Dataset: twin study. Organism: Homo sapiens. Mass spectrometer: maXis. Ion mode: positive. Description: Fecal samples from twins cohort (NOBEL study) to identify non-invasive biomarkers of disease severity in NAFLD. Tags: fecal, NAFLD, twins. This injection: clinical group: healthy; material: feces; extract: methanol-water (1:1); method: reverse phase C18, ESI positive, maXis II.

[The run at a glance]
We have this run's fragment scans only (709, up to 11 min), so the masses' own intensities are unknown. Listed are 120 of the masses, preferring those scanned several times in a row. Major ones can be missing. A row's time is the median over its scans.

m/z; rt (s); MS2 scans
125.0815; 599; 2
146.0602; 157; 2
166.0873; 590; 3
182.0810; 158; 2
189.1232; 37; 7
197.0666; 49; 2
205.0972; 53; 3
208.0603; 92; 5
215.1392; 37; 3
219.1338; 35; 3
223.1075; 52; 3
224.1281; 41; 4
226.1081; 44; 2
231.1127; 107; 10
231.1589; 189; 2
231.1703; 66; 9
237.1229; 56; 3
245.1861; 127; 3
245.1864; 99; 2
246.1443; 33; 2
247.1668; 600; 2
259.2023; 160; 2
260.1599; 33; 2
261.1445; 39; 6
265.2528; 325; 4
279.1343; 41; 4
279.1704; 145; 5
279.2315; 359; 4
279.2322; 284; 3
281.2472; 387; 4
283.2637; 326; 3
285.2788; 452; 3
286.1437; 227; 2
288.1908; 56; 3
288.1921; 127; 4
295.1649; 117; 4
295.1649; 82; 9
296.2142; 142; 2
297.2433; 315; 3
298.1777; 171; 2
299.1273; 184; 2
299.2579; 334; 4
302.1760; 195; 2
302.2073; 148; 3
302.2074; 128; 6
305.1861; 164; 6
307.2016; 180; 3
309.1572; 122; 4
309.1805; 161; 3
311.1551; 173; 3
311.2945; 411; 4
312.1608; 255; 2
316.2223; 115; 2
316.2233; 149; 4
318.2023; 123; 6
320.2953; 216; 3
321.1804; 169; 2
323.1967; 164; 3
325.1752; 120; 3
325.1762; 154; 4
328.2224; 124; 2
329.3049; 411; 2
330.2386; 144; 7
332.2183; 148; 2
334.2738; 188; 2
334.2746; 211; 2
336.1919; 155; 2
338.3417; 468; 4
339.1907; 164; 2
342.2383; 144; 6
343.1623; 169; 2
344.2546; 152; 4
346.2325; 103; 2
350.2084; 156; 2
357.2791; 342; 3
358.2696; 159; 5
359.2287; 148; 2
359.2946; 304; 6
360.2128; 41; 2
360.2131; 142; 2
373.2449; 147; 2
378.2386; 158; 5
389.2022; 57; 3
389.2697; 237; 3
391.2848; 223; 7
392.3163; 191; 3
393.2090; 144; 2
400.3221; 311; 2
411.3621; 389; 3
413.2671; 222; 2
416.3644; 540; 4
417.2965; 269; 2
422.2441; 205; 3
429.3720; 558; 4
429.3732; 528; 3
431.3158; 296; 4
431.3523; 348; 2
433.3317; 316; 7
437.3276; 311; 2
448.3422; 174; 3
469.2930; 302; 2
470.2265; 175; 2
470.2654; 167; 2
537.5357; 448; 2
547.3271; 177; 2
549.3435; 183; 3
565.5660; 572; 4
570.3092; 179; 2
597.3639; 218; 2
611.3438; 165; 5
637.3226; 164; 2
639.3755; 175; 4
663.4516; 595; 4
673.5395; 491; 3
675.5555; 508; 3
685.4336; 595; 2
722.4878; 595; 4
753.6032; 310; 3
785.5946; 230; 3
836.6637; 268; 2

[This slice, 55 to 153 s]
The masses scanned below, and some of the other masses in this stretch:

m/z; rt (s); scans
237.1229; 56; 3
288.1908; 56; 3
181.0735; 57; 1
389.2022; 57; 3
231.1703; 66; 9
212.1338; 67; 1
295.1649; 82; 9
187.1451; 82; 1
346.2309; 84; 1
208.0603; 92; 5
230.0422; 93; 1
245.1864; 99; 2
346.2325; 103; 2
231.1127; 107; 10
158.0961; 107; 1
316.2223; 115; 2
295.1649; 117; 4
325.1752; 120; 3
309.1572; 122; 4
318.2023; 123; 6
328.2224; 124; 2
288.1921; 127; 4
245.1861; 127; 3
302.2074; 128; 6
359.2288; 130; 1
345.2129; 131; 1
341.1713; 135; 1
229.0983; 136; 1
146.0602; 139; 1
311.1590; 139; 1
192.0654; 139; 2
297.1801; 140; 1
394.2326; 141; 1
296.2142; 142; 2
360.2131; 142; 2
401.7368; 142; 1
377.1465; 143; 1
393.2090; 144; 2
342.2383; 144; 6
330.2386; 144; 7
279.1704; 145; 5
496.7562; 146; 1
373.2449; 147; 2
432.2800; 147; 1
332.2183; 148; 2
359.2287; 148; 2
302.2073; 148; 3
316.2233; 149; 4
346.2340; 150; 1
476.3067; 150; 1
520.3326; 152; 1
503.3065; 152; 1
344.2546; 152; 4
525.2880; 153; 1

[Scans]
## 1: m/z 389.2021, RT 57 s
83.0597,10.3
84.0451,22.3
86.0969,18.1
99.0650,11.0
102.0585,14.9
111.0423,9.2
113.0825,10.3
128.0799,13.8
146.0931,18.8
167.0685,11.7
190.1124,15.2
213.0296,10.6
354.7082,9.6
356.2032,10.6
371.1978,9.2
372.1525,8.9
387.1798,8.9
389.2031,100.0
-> Best ion formula, uncertain: C16H29N4O7+. This scan alone may not settle the call.

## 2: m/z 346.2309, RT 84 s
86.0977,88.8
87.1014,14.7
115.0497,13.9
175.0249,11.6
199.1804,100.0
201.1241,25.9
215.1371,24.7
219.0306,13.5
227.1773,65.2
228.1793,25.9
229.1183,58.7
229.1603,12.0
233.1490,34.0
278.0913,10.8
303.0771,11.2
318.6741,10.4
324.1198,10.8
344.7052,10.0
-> Small ions: 115.0497 C4H7N2O2+. No confident formula. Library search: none.

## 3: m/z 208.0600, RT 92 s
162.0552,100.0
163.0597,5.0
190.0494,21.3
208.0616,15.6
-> C10H10NO4+; most likely C10H9NO4 as [M+H]+. No structure assigned.
Assigned peaks: 162.0552 C9H8NO2+ (loss of CH2O2); 190.0494 C10H8NO3+ (loss of H2O); 208.0616 precursor
Structure candidates for C10H9NO4 [M+H]+, most likely first: 2-(6-hydroxy-2-oxo-1,3-dihydroindol-3-yl)acetic acid, O=C(O)CC1C(=O)Nc2cc(O)ccc21 (8%); 2-(7-hydroxy-2-oxo-1,3-dihydroindol-3-yl)acetic acid, O=C(O)CC1C(=O)Nc2c(O)cccc21 (7%); 2-(5-hydroxy-2-oxo-1,3-dihydroindol-3-yl)acetic acid, O=C(O)CC1C(=O)Nc2ccc(O)cc21 (in silico) (5%); not listed (80%)

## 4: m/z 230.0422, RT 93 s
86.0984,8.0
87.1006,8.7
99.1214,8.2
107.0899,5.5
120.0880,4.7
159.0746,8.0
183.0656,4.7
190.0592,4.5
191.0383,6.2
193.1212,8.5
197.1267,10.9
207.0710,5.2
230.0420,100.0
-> Elutes with scan 3, and the two masses fit one molecule, C10H9NO4, as [M+H]+ there and [M+Na]+ here. The ion is then C10H9NNaO4+.

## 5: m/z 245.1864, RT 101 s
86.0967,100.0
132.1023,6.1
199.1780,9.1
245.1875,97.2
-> Level 2: Leucylleucine | C12H24N2O3 | [M+H]+ | OC(=O)C(CC(C)C)NC(=O)C(N)CC(C)C The spectrum does not separate it from H-Leu-Ile-OH (CCC(C)C(NC(=O)C(N)CC(C)C)C(=O)O). Class: Organic acids and derivatives / Carboxylic acids and derivatives.
Assigned peaks: 86.0967 C5H12N+; 132.1023 C6H14NO2+; 245.1875 precursor

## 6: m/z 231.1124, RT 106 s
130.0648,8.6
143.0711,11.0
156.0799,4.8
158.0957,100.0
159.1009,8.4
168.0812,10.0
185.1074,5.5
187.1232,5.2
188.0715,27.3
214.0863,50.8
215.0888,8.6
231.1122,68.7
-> [M+H]+ of Tetrahydroharman-3-carboxylic acid (C13H14N2O2); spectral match. CC1NC(C(=O)O)Cc2c1[nH]c1ccccc21.
Assigned peaks: 130.0648 C9H8N+ indolylmethyl (quinolinium); 158.0957 C11H12N+ (loss of C2H3NO2); 168.0812 C12H10N+ (loss of CH5NO2); 214.0863 C13H12NO2+ (loss of NH3); 231.1122 precursor

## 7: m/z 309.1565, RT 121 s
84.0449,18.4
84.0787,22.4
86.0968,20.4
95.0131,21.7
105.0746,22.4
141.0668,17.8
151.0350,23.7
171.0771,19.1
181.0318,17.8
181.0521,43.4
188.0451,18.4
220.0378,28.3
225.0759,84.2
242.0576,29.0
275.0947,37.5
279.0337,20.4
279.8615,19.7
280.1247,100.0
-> Small ions: 95.0131 C5H3O2+, 86.0968 C5H12N+, 84.0449 C4H6NO+. Possible markers: 86.0968 (leucine or isoleucine immonium), 84.0449 (glutamate or glutamine fragment). No confident formula. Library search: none.

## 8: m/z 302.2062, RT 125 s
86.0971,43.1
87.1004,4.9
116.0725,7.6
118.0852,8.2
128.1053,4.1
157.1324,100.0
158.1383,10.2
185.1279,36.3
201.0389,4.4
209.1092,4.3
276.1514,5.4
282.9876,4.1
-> Best ion formula, uncertain: C14H28N3O4+. This scan alone may not settle the call.

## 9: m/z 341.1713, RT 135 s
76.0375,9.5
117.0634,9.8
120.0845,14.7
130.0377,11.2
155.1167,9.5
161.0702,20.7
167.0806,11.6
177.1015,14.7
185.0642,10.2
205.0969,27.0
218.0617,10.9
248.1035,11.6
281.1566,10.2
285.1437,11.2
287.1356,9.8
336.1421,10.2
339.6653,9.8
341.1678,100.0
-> Tentative formulas, best first: C16H25N2O6+, score 0.26. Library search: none.

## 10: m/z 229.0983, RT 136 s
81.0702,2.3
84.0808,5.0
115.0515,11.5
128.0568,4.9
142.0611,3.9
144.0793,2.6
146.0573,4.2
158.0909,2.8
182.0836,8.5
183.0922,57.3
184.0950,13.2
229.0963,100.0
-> Mass differences fit CH2O2 to 183.0922. No confident formula. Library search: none.

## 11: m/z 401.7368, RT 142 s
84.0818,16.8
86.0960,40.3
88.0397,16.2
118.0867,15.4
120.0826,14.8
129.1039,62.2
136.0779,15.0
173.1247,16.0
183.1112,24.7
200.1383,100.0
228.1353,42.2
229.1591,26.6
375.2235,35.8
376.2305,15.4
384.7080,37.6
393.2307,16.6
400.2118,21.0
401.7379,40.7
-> Small ions: 118.0867 C5H12NO2+, 88.0397 C3H6NO2+, 86.0960 C5H12N+. Possible markers: 86.0960 (leucine or isoleucine immonium). No confident formula. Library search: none.

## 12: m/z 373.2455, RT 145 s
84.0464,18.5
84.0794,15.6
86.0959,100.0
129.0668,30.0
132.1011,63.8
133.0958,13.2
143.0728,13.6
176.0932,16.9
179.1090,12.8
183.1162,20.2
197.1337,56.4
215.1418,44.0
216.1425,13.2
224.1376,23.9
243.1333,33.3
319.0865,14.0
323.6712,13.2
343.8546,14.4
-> Best ion formula, uncertain: C17H33N4O5+. This scan alone may not settle the call.

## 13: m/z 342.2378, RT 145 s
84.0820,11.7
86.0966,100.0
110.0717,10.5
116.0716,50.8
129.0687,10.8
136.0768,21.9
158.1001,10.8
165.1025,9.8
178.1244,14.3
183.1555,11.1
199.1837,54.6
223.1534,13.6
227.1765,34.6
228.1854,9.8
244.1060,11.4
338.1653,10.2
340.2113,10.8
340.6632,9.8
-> Best ion formula, uncertain: C17H32N3O4+. This scan alone may not settle the call.

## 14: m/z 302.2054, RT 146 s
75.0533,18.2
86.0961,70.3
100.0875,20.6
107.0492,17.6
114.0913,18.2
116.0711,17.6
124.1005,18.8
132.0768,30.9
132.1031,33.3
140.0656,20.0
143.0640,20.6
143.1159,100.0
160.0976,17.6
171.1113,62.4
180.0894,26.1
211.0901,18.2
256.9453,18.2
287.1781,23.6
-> Small ions: 114.0913 C6H12NO+, 86.0961 C5H12N+. Possible markers: 86.0961 (leucine or isoleucine immonium). No confident formula. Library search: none.

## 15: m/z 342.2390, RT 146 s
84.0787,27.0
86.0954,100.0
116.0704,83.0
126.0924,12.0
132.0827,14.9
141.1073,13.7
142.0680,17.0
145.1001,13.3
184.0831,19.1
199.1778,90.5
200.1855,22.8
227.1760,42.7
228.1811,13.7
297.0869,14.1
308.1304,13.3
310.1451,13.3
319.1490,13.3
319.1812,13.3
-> Best ion formula, uncertain: C17H32N3O4+.

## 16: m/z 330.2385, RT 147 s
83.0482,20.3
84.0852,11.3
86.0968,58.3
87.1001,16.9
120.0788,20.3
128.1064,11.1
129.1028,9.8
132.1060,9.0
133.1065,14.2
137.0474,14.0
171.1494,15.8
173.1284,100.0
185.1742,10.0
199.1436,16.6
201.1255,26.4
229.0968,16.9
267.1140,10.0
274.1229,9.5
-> Best ion formula, uncertain: C16H32N3O4+.
Assigned peaks: 83.0482 C5H7O+; 86.0968 C5H12N+; 128.1064 C7H14NO+; 129.1028 C6H13N2O+; 137.0474 C7H7NO2+•; 171.1494 C9H19N2O+; 173.1284 C8H17N2O2+; 199.1436 C10H19N2O2+

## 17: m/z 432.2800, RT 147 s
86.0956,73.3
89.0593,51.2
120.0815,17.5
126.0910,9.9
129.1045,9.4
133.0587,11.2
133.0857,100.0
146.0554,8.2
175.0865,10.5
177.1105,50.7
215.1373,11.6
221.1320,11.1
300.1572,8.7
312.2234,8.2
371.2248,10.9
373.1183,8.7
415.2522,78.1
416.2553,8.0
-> Ion formula C18H42NO10+; adduct and structure open. Another ion of the same compound would help confirm this.
Assigned peaks: 89.0593 C4H9O2+; 133.0857 C6H13O3+; 221.1320 C17H17+; 415.2522 C18H39O10+ (loss of NH3)

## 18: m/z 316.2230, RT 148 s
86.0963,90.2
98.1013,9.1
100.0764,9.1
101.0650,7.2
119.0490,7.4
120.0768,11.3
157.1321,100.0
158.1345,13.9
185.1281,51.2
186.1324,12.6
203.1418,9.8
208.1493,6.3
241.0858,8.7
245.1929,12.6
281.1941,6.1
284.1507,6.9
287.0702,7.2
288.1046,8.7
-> Best ion formula, uncertain: C15H30N3O4+.
Assigned peaks: 86.0963 C5H12N+; 100.0764 C5H10NO+; 119.0490 C8H7O+; 120.0768 C3H10N3O2+; 185.1281 C9H17N2O2+
Structure candidates for C15H29N3O4 [M+H]+, most likely first: Leu-Ala-Leu, CC(C)CC(N)C(=O)NC(C)C(=O)NC(CC(C)C)C(=O)O (21%); Ile-Ala-Ile, CCC(C)C(N)C(=O)NC(C)C(=O)NC(C(=O)O)C(C)CC (6%); Ala-Ile-Ile, CCC(C)C(NC(=O)C(NC(=O)C(C)N)C(C)CC)C(=O)O (5%); Ile-Ala-Leu, CCC(C)C(N)C(=O)NC(C)C(=O)NC(CC(C)C)C(=O)O (4%); Ala-Leu-Ile, CCC(C)C(NC(=O)C(CC(C)C)NC(=O)C(C)N)C(=O)O (4%); not listed (60%)

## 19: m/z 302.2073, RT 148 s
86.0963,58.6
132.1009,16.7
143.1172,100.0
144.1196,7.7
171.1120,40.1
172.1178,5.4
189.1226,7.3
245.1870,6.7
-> C14H28N3O4+; most likely C14H27N3O4 as [M+H]+. No structure assigned. This scan alone may not settle the call.
Assigned peaks: 86.0963 C5H12N+; 132.1009 C6H14NO2+; 143.1172 C7H15N2O+; 171.1120 C8H15N2O2+; 189.1226 C8H17N2O3+
Structure candidates for C14H27N3O4 [M+H]+, most likely first: Gly-Leu-Leu, CC(C)CC(NC(=O)C(CC(C)C)NC(=O)CN)C(=O)O (7%); Gly-Leu-Ile, CCC(C)C(NC(=O)C(CC(C)C)NC(=O)CN)C(=O)O (7%); Gly-Ile-Leu, CCC(C)C(NC(=O)CN)C(=O)NC(CC(C)C)C(=O)O (6%); Gly-Ile-Ile, CCC(C)C(NC(=O)C(NC(=O)CN)C(C)CC)C(=O)O (6%); Ala-Val-Ile, CCC(C)C(NC(=O)C(NC(=O)C(C)N)C(C)C)C(=O)O (3%); not listed (71%)

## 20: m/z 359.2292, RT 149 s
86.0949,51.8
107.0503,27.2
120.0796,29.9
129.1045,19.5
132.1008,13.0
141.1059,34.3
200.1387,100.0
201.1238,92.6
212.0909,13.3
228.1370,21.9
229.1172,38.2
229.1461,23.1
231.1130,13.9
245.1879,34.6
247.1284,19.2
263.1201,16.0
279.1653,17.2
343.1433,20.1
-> C16H31N4O5+; most likely C16H30N4O5 as [M+H]+. No structure assigned.
Assigned peaks: 200.1387 C9H18N3O2+; 201.1238 C9H17N2O3+; 212.0909 C10H14NO4+; 228.1370 C13H16N4+•; 229.1172 C10H17N2O4+; 229.1461 C15H19NO+•; 231.1130 C13H15N2O2+; 245.1879 C15H23N3+•; 247.1284 C10H19N2O5+; 279.1653 C10H23N4O5+ (loss of C6H8)
Structure candidates for C16H30N4O5 [M+H]+, most likely first: Asn-Ile-Ile, CCC(C)C(NC(=O)C(NC(=O)C(N)CC(N)=O)C(C)CC)C(=O)O (15%); Ile-Asn-Ile, CCC(C)C(N)C(=O)NC(CC(N)=O)C(=O)NC(C(=O)O)C(C)CC (15%); Leu-Asn-Ile, CCC(C)C(NC(=O)C(CC(N)=O)NC(=O)C(N)CC(C)C)C(=O)O (14%); Ile-Asn-Leu, CCC(C)C(N)C(=O)NC(CC(N)=O)C(=O)NC(CC(C)C)C(=O)O (11%); Leu-Asn-Leu, CC(C)CC(N)C(=O)NC(CC(N)=O)C(=O)NC(CC(C)C)C(=O)O (9%); not listed (36%)

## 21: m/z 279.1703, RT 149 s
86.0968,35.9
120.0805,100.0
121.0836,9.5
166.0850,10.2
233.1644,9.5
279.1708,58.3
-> [M+H]+ of C15H22N2O3; a weak lead is H-Phe-Leu-OH, CC(C)CC(NC(=O)C(N)Cc1ccccc1)C(=O)O or something close to it. Class: Carboxylic acids and derivatives.
Assigned peaks: 86.0968 C5H12N+; 120.0805 C8H10N+; 233.1644 C14H21N2O+ (loss of CH2O2); 279.1708 precursor

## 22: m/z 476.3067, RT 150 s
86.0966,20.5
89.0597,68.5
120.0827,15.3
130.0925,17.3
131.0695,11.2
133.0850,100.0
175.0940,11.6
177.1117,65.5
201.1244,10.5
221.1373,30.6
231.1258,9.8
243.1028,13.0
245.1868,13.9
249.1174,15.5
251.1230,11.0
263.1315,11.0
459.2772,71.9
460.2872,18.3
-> Ion formula C20H46NO11+; adduct and structure open. Class: Organooxygen compounds.
Assigned peaks: 89.0597 C4H9O2+; 131.0695 C6H11O3+; 133.0850 C6H13O3+; 177.1117 C8H17O4+; 221.1373 C10H21O5+

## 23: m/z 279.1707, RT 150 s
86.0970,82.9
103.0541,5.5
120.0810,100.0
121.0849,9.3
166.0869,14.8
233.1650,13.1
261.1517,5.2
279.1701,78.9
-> [M+H]+ of C15H22N2O3; a weak lead is H-Leu-Phe-OH, CC(C)CC(N)C(=O)NC(Cc1ccccc1)C(=O)O or something close to it. Class: Carboxylic acids and derivatives.
Assigned peaks: 86.0970 C5H12N+; 103.0541 C8H7+; 120.0810 C8H10N+; 166.0869 C9H12NO2+; 233.1650 C14H21N2O+ (loss of CH2O2); 279.1701 precursor

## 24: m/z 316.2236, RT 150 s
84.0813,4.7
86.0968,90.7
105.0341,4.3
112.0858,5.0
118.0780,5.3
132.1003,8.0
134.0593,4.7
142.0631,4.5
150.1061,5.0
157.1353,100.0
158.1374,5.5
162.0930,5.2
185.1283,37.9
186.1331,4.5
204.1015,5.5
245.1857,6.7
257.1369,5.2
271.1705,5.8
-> C15H30N3O4+; most likely C15H29N3O4 as [M+H]+. No structure assigned. This scan alone may not settle the call.
Assigned peaks: 84.0813 C5H10N+; 86.0968 C5H12N+; 105.0341 C7H5O+; 134.0593 C8H8NO+; 185.1283 C9H17N2O2+; 245.1857 C12H25N2O3+ (loss of C3H5NO)
Structure candidates for C15H29N3O4 [M+H]+, most likely first: Ile-Ala-Ile, CCC(C)C(N)C(=O)NC(C)C(=O)NC(C(=O)O)C(C)CC (8%); Ala-Ile-Ile, CCC(C)C(NC(=O)C(NC(=O)C(C)N)C(C)CC)C(=O)O (5%); Ala-Leu-Leu, CC(C)CC(NC(=O)C(CC(C)C)NC(=O)C(C)N)C(=O)O (5%); Ala-Leu-Ile, CCC(C)C(NC(=O)C(CC(C)C)NC(=O)C(C)N)C(=O)O (4%); Leu-Ala-Leu, CC(C)CC(N)C(=O)NC(C)C(=O)NC(CC(C)C)C(=O)O (4%); not listed (74%)

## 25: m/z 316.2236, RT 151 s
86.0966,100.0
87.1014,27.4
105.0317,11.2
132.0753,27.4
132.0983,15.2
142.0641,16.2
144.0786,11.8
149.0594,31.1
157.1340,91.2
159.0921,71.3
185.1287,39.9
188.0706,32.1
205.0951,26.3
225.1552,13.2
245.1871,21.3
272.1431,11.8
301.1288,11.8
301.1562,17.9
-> C15H30N3O4+; most likely C15H29N3O4 as [M+H]+. No structure assigned. This scan alone may not settle the call.
Assigned peaks: 86.0966 C5H12N+; 105.0317 C5H3N3+•; 142.0641 C10H8N+; 149.0594 C9H9O2+; 157.1340 C8H17N2O+; 159.0921 C10H11N2+; 185.1287 C9H17N2O2+
Structure candidates for C15H29N3O4 [M+H]+, most likely first: Ile-Ala-Ile, CCC(C)C(N)C(=O)NC(C)C(=O)NC(C(=O)O)C(C)CC (8%); Ala-Ile-Ile, CCC(C)C(NC(=O)C(NC(=O)C(C)N)C(C)CC)C(=O)O (5%); Ala-Leu-Leu, CC(C)CC(NC(=O)C(CC(C)C)NC(=O)C(C)N)C(=O)O (5%); Ala-Leu-Ile, CCC(C)C(NC(=O)C(CC(C)C)NC(=O)C(C)N)C(=O)O (4%); Leu-Ala-Leu, CC(C)CC(N)C(=O)NC(C)C(=O)NC(CC(C)C)C(=O)O (4%); not listed (74%)

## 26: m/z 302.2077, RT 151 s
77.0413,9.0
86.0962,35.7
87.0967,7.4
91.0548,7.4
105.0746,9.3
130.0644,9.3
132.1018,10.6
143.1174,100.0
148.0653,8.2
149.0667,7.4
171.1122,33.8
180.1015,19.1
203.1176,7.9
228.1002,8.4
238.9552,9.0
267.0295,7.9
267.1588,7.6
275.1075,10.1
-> Best ion formula, uncertain: C14H28N3O4+.
Assigned peaks: 86.0962 C5H12N+; 91.0548 C7H7+; 130.0644 C9H8N+; 132.1018 C6H14NO2+; 143.1174 C7H15N2O+; 171.1122 C8H15N2O2+; 203.1176 C12H15N2O+
Structure candidates for C14H27N3O4 [M+H]+, most likely first: Val-Ala-Ile, CCC(C)C(NC(=O)C(C)NC(=O)C(N)C(C)C)C(=O)O (10%); Gly-Ile-Ile, CCC(C)C(NC(=O)C(NC(=O)CN)C(C)CC)C(=O)O (8%); Ala-Val-Leu, CC(C)CC(NC(=O)C(NC(=O)C(C)N)C(C)C)C(=O)O (7%); Gly-Leu-Ile, CCC(C)C(NC(=O)C(CC(C)C)NC(=O)CN)C(=O)O (7%); Gly-Ile-Leu, CCC(C)C(NC(=O)CN)C(=O)NC(CC(C)C)C(=O)O (6%); not listed (62%)

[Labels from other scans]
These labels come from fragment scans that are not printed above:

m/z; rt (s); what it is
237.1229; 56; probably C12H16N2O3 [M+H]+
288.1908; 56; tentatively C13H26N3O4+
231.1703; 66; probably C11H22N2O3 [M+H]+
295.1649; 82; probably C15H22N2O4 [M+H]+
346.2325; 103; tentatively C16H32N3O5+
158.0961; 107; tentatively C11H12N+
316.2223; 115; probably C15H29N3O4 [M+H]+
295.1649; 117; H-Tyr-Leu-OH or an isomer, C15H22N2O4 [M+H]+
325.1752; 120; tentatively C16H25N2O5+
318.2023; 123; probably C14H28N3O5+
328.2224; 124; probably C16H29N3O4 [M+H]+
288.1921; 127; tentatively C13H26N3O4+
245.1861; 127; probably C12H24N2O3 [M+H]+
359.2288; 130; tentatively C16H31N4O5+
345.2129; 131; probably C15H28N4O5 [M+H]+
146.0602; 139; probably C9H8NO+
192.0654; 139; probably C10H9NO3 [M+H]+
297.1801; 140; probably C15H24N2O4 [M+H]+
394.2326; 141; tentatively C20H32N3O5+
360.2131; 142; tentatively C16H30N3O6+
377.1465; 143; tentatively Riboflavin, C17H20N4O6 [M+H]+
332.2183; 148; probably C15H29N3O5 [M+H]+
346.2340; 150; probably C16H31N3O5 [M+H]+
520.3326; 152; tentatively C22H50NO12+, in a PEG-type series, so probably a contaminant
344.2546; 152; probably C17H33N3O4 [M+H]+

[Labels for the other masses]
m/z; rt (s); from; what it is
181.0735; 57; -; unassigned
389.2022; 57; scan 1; tentatively C16H29N4O7+
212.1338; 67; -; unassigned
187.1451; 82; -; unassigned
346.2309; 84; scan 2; unassigned
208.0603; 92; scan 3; probably C10H9NO4 [M+H]+
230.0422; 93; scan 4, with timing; probably [M+Na]+ of the molecule that gives 208.0603 (C10H9NO4)
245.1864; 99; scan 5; putatively Leucylleucine or an isomer, C12H24N2O3 [M+H]+
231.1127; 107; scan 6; putatively Tetrahydroharman-3-carboxylic acid, C13H14N2O2 [M+H]+
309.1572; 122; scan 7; unassigned
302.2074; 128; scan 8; tentatively C14H28N3O4+
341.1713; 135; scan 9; unassigned
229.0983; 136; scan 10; unassigned
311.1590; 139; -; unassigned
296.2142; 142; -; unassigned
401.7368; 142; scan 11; unassigned
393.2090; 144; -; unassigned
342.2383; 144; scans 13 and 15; tentatively C17H32N3O4+
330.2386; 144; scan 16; tentatively C16H32N3O4+
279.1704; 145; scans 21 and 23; tentatively H-Phe-Leu-OH or an isomer, C15H22N2O3 [M+H]+
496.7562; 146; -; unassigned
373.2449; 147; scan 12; tentatively C17H33N4O5+
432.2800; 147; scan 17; probably C18H42NO10+, in a PEG-type series, so probably a contaminant
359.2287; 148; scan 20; probably C16H30N4O5 [M+H]+
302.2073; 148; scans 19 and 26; probably C14H27N3O4 [M+H]+
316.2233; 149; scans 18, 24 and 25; probably C15H29N3O4 [M+H]+
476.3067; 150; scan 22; C20H46NO11+, in a PEG-type series, so probably a contaminant
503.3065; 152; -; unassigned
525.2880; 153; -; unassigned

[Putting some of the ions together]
- At 92 s, 2 masses probably come from one molecule, C10H9NO4: 208.0603 [M+H]+ and 230.0422 [M+Na]+.